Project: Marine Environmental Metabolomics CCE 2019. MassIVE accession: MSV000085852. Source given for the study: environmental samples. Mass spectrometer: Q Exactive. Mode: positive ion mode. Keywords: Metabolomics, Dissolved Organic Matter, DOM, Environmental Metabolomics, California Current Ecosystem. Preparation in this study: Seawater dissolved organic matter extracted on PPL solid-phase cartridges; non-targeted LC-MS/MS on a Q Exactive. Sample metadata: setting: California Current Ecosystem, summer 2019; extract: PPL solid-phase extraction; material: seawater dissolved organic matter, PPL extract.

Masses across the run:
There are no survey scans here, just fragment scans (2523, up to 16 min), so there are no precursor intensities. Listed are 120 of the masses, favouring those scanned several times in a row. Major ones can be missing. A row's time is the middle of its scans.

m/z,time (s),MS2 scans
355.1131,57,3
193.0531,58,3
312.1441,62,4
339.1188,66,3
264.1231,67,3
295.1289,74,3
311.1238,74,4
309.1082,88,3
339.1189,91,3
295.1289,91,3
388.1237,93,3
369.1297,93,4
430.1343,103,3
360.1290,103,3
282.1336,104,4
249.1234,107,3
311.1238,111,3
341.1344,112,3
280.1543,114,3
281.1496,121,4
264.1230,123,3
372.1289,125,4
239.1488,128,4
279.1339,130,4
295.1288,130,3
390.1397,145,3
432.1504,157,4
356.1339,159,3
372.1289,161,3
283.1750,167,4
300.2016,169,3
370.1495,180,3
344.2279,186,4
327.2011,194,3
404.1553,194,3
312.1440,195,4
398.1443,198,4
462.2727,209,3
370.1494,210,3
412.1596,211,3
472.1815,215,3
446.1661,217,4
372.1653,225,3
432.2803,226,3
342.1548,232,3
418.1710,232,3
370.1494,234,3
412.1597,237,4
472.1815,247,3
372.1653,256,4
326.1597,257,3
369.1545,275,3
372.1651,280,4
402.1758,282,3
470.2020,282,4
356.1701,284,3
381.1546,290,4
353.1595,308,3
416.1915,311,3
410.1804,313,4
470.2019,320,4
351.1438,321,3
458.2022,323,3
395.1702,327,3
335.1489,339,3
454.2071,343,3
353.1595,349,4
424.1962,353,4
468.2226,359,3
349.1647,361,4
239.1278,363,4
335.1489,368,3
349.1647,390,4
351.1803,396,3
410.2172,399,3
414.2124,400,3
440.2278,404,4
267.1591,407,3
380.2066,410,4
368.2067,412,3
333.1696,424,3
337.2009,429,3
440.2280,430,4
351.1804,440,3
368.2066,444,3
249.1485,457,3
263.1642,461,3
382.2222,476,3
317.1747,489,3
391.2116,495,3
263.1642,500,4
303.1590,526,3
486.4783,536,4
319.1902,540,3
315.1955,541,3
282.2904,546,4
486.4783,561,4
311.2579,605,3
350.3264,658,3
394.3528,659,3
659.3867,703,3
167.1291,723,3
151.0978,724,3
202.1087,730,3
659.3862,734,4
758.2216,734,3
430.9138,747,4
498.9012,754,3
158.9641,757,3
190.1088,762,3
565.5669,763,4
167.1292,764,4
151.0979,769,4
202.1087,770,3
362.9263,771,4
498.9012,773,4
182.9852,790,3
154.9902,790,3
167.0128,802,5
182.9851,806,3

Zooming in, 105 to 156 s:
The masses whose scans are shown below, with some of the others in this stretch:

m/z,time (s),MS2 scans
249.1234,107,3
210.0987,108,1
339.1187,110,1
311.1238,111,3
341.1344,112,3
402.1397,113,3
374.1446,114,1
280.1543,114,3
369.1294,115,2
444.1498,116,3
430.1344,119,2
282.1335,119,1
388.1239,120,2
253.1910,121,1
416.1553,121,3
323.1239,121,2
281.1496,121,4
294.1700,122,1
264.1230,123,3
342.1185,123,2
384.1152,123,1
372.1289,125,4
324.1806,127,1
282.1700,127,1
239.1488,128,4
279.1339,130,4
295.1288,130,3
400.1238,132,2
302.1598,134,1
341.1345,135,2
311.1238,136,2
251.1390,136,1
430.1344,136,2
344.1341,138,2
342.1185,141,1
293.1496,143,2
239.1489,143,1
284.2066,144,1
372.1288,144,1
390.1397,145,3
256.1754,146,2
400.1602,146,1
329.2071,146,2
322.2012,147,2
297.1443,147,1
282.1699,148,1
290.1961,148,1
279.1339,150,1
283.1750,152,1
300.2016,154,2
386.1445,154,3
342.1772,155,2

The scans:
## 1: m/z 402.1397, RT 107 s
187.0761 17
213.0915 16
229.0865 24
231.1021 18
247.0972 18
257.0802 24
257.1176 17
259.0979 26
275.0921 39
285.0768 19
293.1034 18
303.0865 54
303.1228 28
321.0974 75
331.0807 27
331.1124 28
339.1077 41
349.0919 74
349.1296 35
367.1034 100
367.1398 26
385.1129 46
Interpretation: C17H24NO10+; most likely C17H20O10 as [M+NH4]+. No structure assigned. (p = 0.99).
Annotated peaks: 367.1034 C17H19O9+ | 321.0974 C16H17O7+ | 303.0865 C16H15O6+ | 293.1034 C15H17O6+ | 285.0768 C16H13O5+ | 275.0921 C15H15O5+ | 259.0979 C15H15O4+ | 257.1176 C16H17O3+ | 247.0972 C14H15O4+ | 231.1021 C14H15O3+ | 229.0865 C14H13O3+ | 213.0915 C14H13O2+ | 187.0761 C12H11O2+

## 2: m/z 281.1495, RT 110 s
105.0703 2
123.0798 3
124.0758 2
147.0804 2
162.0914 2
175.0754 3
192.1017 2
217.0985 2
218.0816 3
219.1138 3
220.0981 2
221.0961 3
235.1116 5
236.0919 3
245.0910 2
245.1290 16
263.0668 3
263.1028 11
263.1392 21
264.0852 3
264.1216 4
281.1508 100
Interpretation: Composition C14H21N2O4+; not identified further. (p = 0.95).
Annotated peaks: 281.1508 precursor | 263.1392 C14H19N2O3+ | 245.1290 C14H17N2O2+ | 236.0919 C12H14NO4+ | 220.0981 C12H14NO3+ | 219.1138 C12H15N2O2+ | 218.0816 C12H12NO3+ | 217.0985 C12H13N2O2+ | 192.1017 C11H14NO2+ | 175.0754 C11H11O2+ | 162.0914 C10H12NO+ | 147.0804 C10H11O+ | 124.0758 C7H10NO+ | 105.0703 C8H9+

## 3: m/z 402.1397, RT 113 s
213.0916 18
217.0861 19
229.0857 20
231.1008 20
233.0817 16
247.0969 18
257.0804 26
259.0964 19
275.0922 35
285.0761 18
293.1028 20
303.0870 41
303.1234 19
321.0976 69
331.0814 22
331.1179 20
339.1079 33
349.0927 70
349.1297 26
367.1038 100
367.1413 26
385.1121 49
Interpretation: C17H24NO10+; most likely C17H20O10 as [M+NH4]+. No structure assigned. (p = 0.98).
Annotated peaks: 367.1038 C17H19O9+ | 349.0927 C17H17O8+ | 339.1079 C16H19O8+ | 321.0976 C16H17O7+ | 303.0870 C16H15O6+ | 293.1028 C15H17O6+ | 285.0761 C16H13O5+ | 275.0922 C15H15O5+ | 247.0969 C14H15O4+ | 233.0817 C13H13O4+ | 217.0861 C13H13O3+ | 213.0916 C14H13O2+

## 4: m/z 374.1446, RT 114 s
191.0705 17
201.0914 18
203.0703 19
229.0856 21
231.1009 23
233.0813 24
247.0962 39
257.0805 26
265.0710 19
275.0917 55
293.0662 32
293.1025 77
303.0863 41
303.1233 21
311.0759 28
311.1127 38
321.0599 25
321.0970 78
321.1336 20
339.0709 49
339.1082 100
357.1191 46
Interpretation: C16H24NO9+; most likely C16H20O9 as [M+NH4]+. No structure assigned. (p = 0.99).
Annotated peaks: 357.1191 C16H21O9+ | 339.1082 C16H19O8+ | 293.1025 C15H17O6+ | 293.0662 C14H13O7+ | 275.0917 C15H15O5+ | 265.0710 C13H13O6+ | 233.0813 C13H13O4+ | 203.0703 C12H11O3+ | 201.0914 C13H13O2+ | 191.0705 C11H11O3+

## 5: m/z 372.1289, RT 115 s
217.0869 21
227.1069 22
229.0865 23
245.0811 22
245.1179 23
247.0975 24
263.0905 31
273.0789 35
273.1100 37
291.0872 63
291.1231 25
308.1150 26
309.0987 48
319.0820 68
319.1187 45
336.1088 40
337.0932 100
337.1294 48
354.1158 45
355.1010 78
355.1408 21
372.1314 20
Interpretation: Composition C16H22NO9+; not identified further. (p = 1.00).
Annotated peaks: 372.1314 precursor | 337.0932 C16H17O8+ | 336.1088 C16H18NO7+ | 319.0820 C16H15O7+ | 309.0987 C15H17O7+ | 308.1150 C15H18NO6+ | 291.0872 C15H15O6+ | 247.0975 C14H15O4+ | 245.1179 C15H17O3+ | 245.0811 C14H13O4+ | 229.0865 C14H13O3+ | 227.1069 C15H15O2+ | 217.0869 C13H13O3+

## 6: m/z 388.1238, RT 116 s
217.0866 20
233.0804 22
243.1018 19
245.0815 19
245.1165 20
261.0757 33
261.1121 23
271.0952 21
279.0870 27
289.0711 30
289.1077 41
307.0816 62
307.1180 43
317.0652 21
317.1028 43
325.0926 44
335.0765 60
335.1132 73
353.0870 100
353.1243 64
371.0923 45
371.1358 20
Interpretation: C16H22NO10+; most likely C16H18O10 as [M+NH4]+. No structure assigned. (p = 0.94).
Annotated peaks: 353.0870 C16H17O9+ | 335.0765 C16H15O8+ | 325.0926 C15H17O8+ | 307.0816 C15H15O7+ | 289.0711 C15H13O6+ | 279.0870 C14H15O6+ | 245.0815 C14H13O4+ | 243.1018 C15H15O3+ | 217.0866 C13H13O3+

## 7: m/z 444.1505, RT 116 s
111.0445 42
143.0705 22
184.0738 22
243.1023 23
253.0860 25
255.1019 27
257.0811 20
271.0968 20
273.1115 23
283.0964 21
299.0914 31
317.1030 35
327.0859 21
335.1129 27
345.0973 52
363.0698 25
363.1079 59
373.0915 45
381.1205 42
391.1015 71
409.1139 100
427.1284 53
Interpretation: C19H26NO11+; most likely C19H22O11 as [M+NH4]+. No structure assigned. (p = 0.90).
Annotated peaks: 409.1139 C19H21O10+ | 381.1205 C18H21O9+ | 363.1079 C18H19O8+ | 345.0973 C18H17O7+ | 335.1129 C17H19O7+ | 317.1030 C17H17O6+ | 271.0968 C16H15O4+ | 255.1019 C16H15O3+ | 253.0860 C16H13O3+ | 243.1023 C15H15O3+ | 143.0705 C7H11O3+ | 111.0445 C6H7O2+
Possible structures for C19H22O11 [M+NH4]+ (probability): CC(C)(C)C1CC2OC(=O)C34OC5OC(=O)C(O)C51C23C(O)C1OC(=O)C(O)C14O: 0.10 | other: 0.90

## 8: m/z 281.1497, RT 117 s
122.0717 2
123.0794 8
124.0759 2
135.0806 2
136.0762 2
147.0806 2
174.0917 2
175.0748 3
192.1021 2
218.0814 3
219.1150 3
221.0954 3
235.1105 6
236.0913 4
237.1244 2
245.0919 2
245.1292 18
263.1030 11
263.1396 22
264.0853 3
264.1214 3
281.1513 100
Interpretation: Composition C14H21N2O4+; not identified further. (p = 0.95).
Annotated peaks: 281.1513 precursor | 263.1396 C14H19N2O3+ | 245.1292 C14H17N2O2+ | 237.1244 C12H17N2O3+ | 218.0814 C12H12NO3+ | 192.1021 C11H14NO2+ | 174.0917 C11H12NO+ | 147.0806 C10H11O+ | 136.0762 C8H10NO+ | 135.0806 C9H11O+ | 124.0759 C7H10NO+

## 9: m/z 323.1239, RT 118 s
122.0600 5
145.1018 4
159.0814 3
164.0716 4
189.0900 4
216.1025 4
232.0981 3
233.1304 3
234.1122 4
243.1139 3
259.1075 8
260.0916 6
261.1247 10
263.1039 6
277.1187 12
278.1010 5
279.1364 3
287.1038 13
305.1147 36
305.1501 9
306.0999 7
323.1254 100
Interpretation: Composition C15H19N2O6+; not identified further. (p = 0.99).
Annotated peaks: 323.1254 precursor | 305.1147 C15H17N2O5+ | 287.1038 C15H15N2O4+ | 277.1187 C14H17N2O4+ | 263.1039 C13H15N2O4+ | 261.1247 C14H17N2O3+ | 243.1139 C14H15N2O2+ | 232.0981 C13H14NO3+ | 216.1025 C13H14NO2+ | 164.0716 C9H10NO2+ | 159.0814 C11H11O+ | 122.0600 C7H8NO+

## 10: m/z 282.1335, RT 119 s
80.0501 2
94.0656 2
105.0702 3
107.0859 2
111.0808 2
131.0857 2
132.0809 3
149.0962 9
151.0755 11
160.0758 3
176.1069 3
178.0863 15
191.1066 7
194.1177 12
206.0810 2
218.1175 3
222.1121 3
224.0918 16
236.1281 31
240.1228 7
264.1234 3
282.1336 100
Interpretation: C14H20NO5+; most likely C14H19NO5 as [M+H]+. No structure assigned. (p = 0.96). Class: Carboxylic acids and derivatives.
Annotated peaks: 282.1336 precursor | 264.1234 C14H18NO4+ | 236.1281 C13H18NO3+ | 224.0918 C11H14NO4+ | 218.1175 C13H16NO2+ | 206.0810 C11H12NO3+ | 194.1177 C11H16NO2+ | 191.1066 C12H15O2+ | 178.0863 C10H12NO2+ | 176.1069 C11H14NO+ | 160.0758 C10H10NO+ | 151.0755 C9H11O2+ | 149.0962 C10H13O+ | 132.0809 C9H10N+ | 131.0857 C10H11+ | 111.0808 C7H11O+ | 107.0859 C8H11+ | 105.0702 C8H9+ | 94.0656 C6H8N+ | 80.0501 C5H6N+
Possible structures for C14H19NO5 [M+H]+ (probability): CC(=O)C=CC=C(C)C1CNC(C(=O)O)C1CC(=O)O (in silico): 0.22 | other: 0.78

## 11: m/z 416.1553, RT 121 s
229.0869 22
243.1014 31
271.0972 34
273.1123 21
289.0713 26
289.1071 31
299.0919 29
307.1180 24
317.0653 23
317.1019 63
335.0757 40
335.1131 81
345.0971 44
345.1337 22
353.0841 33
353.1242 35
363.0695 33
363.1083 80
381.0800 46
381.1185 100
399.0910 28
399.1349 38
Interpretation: C18H26NO10+; most likely C18H22O10 as [M+NH4]+. No structure assigned. (p = 0.98).
Annotated peaks: 381.1185 C18H21O9+ | 363.1083 C18H19O8+ | 353.1242 C17H21O8+ | 335.1131 C17H19O7+ | 307.1180 C16H19O6+ | 299.0919 C17H15O5+ | 289.1071 C16H17O5+ | 289.0713 C15H13O6+ | 273.1123 C16H17O4+ | 271.0972 C16H15O4+

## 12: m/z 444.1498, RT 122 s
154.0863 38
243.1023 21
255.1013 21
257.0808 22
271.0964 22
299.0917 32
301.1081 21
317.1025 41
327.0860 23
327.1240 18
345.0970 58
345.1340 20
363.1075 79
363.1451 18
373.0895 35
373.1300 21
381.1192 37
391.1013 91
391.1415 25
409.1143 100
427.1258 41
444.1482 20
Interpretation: Composition C19H26NO11+; not identified further. (p = 1.00).
Annotated peaks: 444.1482 precursor | 427.1258 C19H23O11+ | 409.1143 C19H21O10+ | 381.1192 C18H21O9+ | 317.1025 C17H17O6+ | 301.1081 C17H17O5+ | 299.0917 C17H15O5+ | 243.1023 C15H15O3+ | 154.0863 C8H12NO2+

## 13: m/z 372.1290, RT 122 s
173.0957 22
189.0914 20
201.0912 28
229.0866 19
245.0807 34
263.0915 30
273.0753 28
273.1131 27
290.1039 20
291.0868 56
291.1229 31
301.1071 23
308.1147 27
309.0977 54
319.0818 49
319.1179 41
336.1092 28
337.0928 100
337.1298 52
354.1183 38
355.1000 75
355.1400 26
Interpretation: Composition C16H22NO9+; not identified further. (p = 1.00).
Annotated peaks: 337.0928 C16H17O8+ | 336.1092 C16H18NO7+ | 319.0818 C16H15O7+ | 309.0977 C15H17O7+ | 308.1147 C15H18NO6+ | 291.0868 C15H15O6+ | 290.1039 C15H16NO5+ | 263.0915 C14H15O5+ | 229.0866 C14H13O3+ | 201.0912 C13H13O2+ | 189.0914 C12H13O2+

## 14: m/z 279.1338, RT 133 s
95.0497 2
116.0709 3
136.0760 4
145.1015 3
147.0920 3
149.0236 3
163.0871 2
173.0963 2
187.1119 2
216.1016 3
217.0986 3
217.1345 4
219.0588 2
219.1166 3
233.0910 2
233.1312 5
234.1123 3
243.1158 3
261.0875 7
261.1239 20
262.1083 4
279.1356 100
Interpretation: Composition C14H19N2O4+; not identified further. (p = 0.95).
Annotated peaks: 279.1356 precursor | 262.1083 C14H16NO4+ | 261.1239 C14H17N2O3+ | 217.1345 C13H17N2O+ | 217.0986 C12H13N2O2+ | 187.1119 C13H15O+ | 173.0963 C12H13O+ | 163.0871 C9H11N2O+ | 149.0236 C8H5O3+ | 147.0920 C9H11N2+ | 136.0760 C8H10NO+ | 116.0709 C5H10NO2+ | 95.0497 C6H7O+

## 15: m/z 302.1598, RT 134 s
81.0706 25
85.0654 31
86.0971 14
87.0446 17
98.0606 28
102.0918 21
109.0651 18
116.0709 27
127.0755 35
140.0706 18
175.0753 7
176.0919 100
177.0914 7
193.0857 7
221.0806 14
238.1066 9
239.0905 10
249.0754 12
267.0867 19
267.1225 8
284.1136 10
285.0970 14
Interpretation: Composition C14H24NO6+; not identified further. (p = 0.95).
Annotated peaks: 193.0857 C11H13O3+ | 177.0914 C11H13O2+ | 176.0919 C7H14NO4+ | 175.0753 C11H11O2+ | 140.0706 C7H10NO2+ | 127.0755 C7H11O2+ | 116.0709 C5H10NO2+ | 109.0651 C7H9O+ | 102.0918 C5H12NO+ | 98.0606 C5H8NO+ | 87.0446 C4H7O2+ | 86.0971 C5H12N+ | 85.0654 C5H9O+ | 81.0706 C6H9+

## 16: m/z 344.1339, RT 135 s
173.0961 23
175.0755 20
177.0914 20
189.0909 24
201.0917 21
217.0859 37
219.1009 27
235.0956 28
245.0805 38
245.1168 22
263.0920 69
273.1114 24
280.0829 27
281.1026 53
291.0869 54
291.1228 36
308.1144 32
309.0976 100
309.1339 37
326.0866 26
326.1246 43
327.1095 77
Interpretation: Composition C15H22NO8+; not identified further. (p = 1.00).
Annotated peaks: 327.1095 C15H19O8+ | 326.1246 C15H20NO7+ | 309.0976 C15H17O7+ | 308.1144 C15H18NO6+ | 291.0869 C15H15O6+ | 281.1026 C14H17O6+ | 280.0829 C13H14NO6+ | 263.0920 C14H15O5+ | 217.0859 C13H13O3+ | 201.0917 C13H13O2+ | 189.0909 C12H13O2+ | 177.0914 C11H13O2+ | 175.0755 C11H11O2+ | 173.0961 C12H13O+

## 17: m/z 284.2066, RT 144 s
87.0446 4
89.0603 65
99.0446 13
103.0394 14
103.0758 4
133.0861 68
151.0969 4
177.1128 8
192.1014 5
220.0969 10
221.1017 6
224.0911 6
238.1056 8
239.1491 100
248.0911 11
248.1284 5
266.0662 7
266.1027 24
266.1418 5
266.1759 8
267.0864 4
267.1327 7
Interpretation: C12H30NO6+; most likely C12H26O6 as [M+NH4]+. No structure assigned. (p = 0.90). Class: Organooxygen compounds.
Annotated peaks: 239.1491 C10H23O6+ | 151.0969 C6H15O4+ | 103.0758 C5H11O2+ | 103.0394 C4H7O3+ | 99.0446 C5H7O2+ | 89.0603 C4H9O2+ | 87.0446 C4H7O2+
Possible structures for C12H26O6 [M+NH4]+ (probability): 3,6,9,12,15-Pentaoxaheptadecan-1-ol, CCOCCOCCOCCOCCOCCO: 0.41 | other: 0.59

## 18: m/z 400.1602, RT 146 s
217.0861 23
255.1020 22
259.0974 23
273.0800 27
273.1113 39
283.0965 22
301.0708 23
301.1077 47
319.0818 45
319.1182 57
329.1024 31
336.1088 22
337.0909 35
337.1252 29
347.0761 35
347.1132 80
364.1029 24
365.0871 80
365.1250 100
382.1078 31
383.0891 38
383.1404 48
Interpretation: Composition C18H26NO9+; not identified further. (p = 1.00).
Annotated peaks: 365.1250 C18H21O8+ | 347.1132 C18H19O7+ | 336.1088 C16H18NO7+ | 329.1024 C18H17O6+ | 319.1182 C17H19O6+ | 319.0818 C16H15O7+ | 301.1077 C17H17O5+ | 301.0708 C16H13O6+ | 259.0974 C15H15O4+ | 255.1020 C16H15O3+ | 217.0861 C13H13O3+

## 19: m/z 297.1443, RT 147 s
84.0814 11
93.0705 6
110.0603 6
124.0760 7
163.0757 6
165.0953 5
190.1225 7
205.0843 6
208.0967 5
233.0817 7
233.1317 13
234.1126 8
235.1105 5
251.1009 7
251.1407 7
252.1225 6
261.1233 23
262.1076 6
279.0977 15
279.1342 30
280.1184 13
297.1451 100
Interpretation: Composition C14H21N2O5+; not identified further. (p = 0.99).
Annotated peaks: 297.1451 precursor | 280.1184 C14H18NO5+ | 279.1342 C14H19N2O4+ | 262.1076 C14H16NO4+ | 251.1407 C13H19N2O3+ | 234.1126 C13H16NO3+ | 233.0817 C13H13O4+ | 208.0967 C11H14NO3+ | 190.1225 C12H16NO+ | 163.0757 C10H11O2+ | 124.0760 C7H10NO+ | 110.0603 C6H8NO+ | 93.0705 C7H9+ | 84.0814 C5H10N+

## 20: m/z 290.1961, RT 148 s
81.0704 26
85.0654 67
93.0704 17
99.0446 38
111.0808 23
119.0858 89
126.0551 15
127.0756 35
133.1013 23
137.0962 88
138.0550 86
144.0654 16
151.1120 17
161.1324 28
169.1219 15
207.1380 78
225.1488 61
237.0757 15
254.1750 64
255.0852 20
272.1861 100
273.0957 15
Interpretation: Composition C14H28NO5+; not identified further. (p = 0.99).
Annotated peaks: 272.1861 C14H26NO4+ | 225.1488 C13H21O3+ | 207.1380 C13H19O2+ | 161.1324 C12H17+ | 151.1120 C10H15O+ | 144.0654 C6H10NO3+ | 138.0550 C7H8NO2+ | 137.0962 C9H13O+ | 127.0756 C7H11O2+ | 126.0551 C6H8NO2+ | 119.0858 C9H11+ | 111.0808 C7H11O+ | 99.0446 C5H7O2+ | 93.0704 C7H9+ | 85.0654 C5H9O+ | 81.0704 C6H9+

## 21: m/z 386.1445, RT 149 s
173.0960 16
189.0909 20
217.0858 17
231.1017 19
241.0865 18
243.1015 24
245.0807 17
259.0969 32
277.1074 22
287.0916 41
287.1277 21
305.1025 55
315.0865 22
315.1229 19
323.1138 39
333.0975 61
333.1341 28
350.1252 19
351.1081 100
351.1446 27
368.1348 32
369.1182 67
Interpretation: Composition C17H24NO9+; not identified further. (p = 1.00).
Annotated peaks: 368.1348 C17H22NO8+ | 351.1081 C17H19O8+ | 350.1252 C17H20NO7+ | 333.0975 C17H17O7+ | 323.1138 C16H19O7+ | 305.1025 C16H17O6+ | 287.0916 C16H15O5+ | 277.1074 C15H17O5+ | 259.0969 C15H15O4+ | 243.1015 C15H15O3+ | 241.0865 C15H13O3+ | 231.1017 C14H15O3+ | 217.0858 C13H13O3+ | 189.0909 C12H13O2+ | 173.0960 C12H13O+

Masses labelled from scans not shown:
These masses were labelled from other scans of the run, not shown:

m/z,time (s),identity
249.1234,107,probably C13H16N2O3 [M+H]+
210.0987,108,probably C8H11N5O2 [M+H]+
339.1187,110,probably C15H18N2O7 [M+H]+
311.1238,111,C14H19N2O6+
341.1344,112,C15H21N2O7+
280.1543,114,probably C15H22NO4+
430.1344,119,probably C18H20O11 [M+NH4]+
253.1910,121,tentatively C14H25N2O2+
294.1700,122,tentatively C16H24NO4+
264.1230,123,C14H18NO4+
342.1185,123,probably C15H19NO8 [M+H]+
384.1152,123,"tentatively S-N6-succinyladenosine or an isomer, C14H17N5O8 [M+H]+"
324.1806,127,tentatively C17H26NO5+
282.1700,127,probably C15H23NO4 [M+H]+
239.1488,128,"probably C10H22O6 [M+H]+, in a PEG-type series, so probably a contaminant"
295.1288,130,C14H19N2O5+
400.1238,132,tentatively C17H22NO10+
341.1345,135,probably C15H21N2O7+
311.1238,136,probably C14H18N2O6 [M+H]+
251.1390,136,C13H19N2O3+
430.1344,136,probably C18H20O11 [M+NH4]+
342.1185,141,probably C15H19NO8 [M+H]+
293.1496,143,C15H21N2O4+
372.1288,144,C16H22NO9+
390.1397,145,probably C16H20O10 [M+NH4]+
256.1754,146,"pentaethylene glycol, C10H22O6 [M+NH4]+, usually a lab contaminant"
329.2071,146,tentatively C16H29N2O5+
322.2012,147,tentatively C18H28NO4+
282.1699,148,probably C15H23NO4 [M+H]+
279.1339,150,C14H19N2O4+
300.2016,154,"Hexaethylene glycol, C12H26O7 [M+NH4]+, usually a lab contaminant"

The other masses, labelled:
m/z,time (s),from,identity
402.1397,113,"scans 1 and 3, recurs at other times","probably C17H20O10 [M+NH4]+ (perhaps background, or a peak's tail)"
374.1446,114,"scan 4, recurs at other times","probably C16H20O9 [M+NH4]+ (perhaps background, or a peak's tail)"
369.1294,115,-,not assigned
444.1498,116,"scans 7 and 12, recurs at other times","probably C19H22O11 [M+NH4]+ (perhaps background, or a peak's tail)"
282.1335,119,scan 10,probably C14H19NO5 [M+H]+
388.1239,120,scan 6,probably C16H18O10 [M+NH4]+
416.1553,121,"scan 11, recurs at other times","probably C18H22O10 [M+NH4]+ (perhaps background, or a peak's tail)"
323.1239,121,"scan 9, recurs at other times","C15H19N2O6+ (perhaps background, or a peak's tail)"
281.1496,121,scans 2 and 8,C14H21N2O4+
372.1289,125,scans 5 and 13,C16H22NO9+
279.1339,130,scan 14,C14H19N2O4+
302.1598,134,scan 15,C14H24NO6+
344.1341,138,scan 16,C15H22NO8+
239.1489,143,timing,"probably [M+H]+ of the molecule that gives 256.1754 (pentaethylene glycol), usually a lab contaminant"
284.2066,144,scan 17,probably C12H26O6 [M+NH4]+
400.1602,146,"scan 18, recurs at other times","C18H26NO9+ (perhaps background, or a peak's tail)"
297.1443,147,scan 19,C14H21N2O5+
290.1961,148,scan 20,C14H28NO5+
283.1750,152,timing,"probably [M+H]+ of the molecule that gives 300.2016 (Hexaethylene glycol), usually a lab contaminant"
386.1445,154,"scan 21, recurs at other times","C17H24NO9+ (perhaps background, or a peak's tail)"
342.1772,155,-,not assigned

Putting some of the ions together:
- At 146 s, 2 masses probably come from one molecule, pentaethylene glycol (C10H22O6), usually a lab contaminant: 256.1754 [M+NH4]+ and 239.1489 [M+H]+.
- At 154 s, 2 masses probably come from one molecule, Hexaethylene glycol (C12H26O7), usually a lab contaminant: 300.2016 [M+NH4]+ and 283.1750 [M+H]+.